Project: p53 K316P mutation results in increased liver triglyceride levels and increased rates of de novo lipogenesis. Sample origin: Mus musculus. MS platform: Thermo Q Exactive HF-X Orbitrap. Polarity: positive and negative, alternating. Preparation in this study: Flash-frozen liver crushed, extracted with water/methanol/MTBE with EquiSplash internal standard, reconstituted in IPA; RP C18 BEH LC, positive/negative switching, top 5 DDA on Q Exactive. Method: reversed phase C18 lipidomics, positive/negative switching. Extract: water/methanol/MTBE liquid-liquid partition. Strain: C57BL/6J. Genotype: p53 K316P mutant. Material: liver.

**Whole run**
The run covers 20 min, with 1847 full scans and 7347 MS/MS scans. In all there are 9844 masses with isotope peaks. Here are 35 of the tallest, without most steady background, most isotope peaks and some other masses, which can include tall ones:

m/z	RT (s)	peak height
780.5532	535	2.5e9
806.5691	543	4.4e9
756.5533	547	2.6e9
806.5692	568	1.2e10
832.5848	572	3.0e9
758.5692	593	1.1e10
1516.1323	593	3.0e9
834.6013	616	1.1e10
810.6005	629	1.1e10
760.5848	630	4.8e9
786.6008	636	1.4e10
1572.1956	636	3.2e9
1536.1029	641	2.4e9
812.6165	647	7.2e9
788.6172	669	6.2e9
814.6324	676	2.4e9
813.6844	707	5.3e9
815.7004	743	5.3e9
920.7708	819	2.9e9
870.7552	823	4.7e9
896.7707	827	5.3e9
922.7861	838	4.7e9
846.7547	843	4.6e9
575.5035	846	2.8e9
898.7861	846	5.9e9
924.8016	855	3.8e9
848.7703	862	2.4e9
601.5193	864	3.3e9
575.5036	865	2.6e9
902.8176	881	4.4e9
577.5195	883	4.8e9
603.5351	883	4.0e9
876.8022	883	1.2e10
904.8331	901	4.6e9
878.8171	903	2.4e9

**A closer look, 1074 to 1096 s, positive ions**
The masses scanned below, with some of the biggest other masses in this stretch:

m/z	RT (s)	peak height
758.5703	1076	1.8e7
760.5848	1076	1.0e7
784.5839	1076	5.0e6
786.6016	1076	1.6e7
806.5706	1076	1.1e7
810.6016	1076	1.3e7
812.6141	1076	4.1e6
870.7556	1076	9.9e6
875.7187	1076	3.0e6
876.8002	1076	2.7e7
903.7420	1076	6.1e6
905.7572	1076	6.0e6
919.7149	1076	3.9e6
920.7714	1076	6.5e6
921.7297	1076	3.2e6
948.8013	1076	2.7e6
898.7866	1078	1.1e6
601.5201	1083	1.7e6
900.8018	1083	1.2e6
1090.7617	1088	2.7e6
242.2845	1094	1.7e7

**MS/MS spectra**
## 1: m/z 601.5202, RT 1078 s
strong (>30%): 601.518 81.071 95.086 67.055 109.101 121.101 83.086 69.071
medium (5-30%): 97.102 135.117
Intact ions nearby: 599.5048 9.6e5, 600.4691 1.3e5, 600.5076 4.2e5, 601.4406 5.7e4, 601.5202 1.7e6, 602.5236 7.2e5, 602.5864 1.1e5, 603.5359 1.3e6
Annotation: Likely formula C39H70O5 ([M+H-H2O]+, ion C39H69O4+). Class: Glycerolipids.
Assigned peaks:
- 67.055 C5H7+
- 69.071 C5H9+
- 81.071 C6H9+
- 83.086 C6H11+
- 95.086 C7H11+
- 97.102 C7H13+
- 109.101 C8H13+
- 121.101 C9H13+
- 135.117 C10H15+
- 601.518 C39H69O4+ precursor

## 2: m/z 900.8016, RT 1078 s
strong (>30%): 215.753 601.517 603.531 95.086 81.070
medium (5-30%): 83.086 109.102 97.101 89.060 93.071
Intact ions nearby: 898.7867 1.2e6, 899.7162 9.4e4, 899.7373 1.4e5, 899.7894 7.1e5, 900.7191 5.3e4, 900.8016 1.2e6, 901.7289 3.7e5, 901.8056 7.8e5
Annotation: The ion is C57H106NO6+.

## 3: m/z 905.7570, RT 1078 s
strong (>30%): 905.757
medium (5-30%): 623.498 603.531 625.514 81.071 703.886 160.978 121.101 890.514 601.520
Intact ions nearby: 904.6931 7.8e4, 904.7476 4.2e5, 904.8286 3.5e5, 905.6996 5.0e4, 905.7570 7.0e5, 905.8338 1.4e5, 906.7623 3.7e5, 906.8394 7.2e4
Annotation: The ion is C57H102NaO6+. This ion alone may not settle the call.

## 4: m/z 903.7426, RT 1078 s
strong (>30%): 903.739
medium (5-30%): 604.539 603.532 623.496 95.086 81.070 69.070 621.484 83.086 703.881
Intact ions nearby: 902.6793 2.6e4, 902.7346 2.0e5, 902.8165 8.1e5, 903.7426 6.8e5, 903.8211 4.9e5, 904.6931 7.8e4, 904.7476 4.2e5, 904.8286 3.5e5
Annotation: Tentative composition C57H100NaO6+. Class: Glycerolipids.
Assigned peaks:
- 69.070 C5H9+
- 81.070 C6H9+
- 83.086 C6H11+
- 95.086 C7H11+
- 603.532 C37H72NaO4+
- 903.739 C57H100NaO6+ precursor

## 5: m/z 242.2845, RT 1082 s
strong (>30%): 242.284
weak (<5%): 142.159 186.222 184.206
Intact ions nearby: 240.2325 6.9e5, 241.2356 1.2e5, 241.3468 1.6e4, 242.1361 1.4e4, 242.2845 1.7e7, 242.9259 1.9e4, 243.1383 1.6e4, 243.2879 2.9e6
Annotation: Likely Tetrabutylammonium, CCCC[N+](CCCC)(CCCC)CCCC or a close isomer (C16H36N, [M]+). Class: Organonitrogen compounds.
Structure candidates for C16H36N [M]+, most likely first:
- 0.48 Tetrabutylammonium, CCCC[N+](CCCC)(CCCC)CCCC
- 0.52 not listed
Assigned peaks:
- 142.159 C9H20N+
- 184.206 C12H26N+
- 186.222 C12H28N+
- 242.284 C16H36N+ precursor

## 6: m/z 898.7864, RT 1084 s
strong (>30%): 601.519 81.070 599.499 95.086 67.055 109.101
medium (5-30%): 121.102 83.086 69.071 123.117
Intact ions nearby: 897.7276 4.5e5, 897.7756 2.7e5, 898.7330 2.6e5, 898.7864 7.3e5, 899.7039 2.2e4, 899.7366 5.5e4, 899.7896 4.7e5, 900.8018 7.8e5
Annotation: The ion is C57H104NO6+. Class: Glycerolipids.
Assigned peaks:
- 67.055 C5H7+
- 69.071 C5H9+
- 81.070 C6H9+
- 83.086 C6H11+
- 95.086 C7H11+
- 109.101 C8H13+
- 121.102 C9H13+
- 123.117 C9H15+

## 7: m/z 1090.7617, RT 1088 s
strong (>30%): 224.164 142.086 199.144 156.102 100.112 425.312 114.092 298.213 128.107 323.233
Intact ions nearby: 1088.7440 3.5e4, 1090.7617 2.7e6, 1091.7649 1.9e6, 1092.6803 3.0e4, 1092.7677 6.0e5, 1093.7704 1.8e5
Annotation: Likely formula C55H99N11O11 ([M+H]+, ion C55H100N11O11+).
Structure candidates for C55H99N11O11 [M+H]+, most likely first:
- 0.17 CCC1NC(=O)CN(C)C(=O)C(C(C)C)N(C)C(=O)C(CC(C)C)N(C)C(=O)C(CC(C)C)N(C)C(=O)C(C)NC(=O)C(C)NC(=O)C(CC(C)C)N(C)C(=O)C(C(C)C)NC(=O)C(CC(C)C)N(C)C(=O)CN(C)C1=O
- 0.83 not listed
Assigned peaks:
- 100.112 C6H14N+
- 114.092 C6H12NO+
- 128.107 C7H14NO+
- 142.086 C7H12NO2+
- 156.102 C8H14NO2+
- 199.144 C10H19N2O2+
- 298.213 C15H28N3O3+

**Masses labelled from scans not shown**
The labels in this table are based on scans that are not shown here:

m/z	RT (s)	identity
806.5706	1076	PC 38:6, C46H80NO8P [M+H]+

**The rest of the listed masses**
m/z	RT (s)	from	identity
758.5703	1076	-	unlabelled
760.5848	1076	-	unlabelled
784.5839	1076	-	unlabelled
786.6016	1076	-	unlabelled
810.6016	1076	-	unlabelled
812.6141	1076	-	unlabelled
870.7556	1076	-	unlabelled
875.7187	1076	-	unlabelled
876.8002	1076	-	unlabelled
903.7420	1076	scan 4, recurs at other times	tentatively C57H100NaO6+ (perhaps background, or a peak's tail)
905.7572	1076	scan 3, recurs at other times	probably C57H102NaO6+ (perhaps background, or a peak's tail)
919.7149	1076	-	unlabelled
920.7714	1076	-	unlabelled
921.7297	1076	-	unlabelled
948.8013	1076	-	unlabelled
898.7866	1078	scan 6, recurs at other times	C57H104NO6+ (perhaps background, or a peak's tail)
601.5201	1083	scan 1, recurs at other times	probably C39H70O5 [M+H-H2O]+ (perhaps background, or a peak's tail)
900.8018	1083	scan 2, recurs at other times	probably C57H106NO6+ (perhaps background, or a peak's tail)
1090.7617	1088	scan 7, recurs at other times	probably C55H99N11O11 [M+H]+ (perhaps background, or a peak's tail)
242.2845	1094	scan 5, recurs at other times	likely Tetrabutylammonium or an isomer, C16H36N [M]+, usually a lab contaminant (perhaps background, or a peak's tail)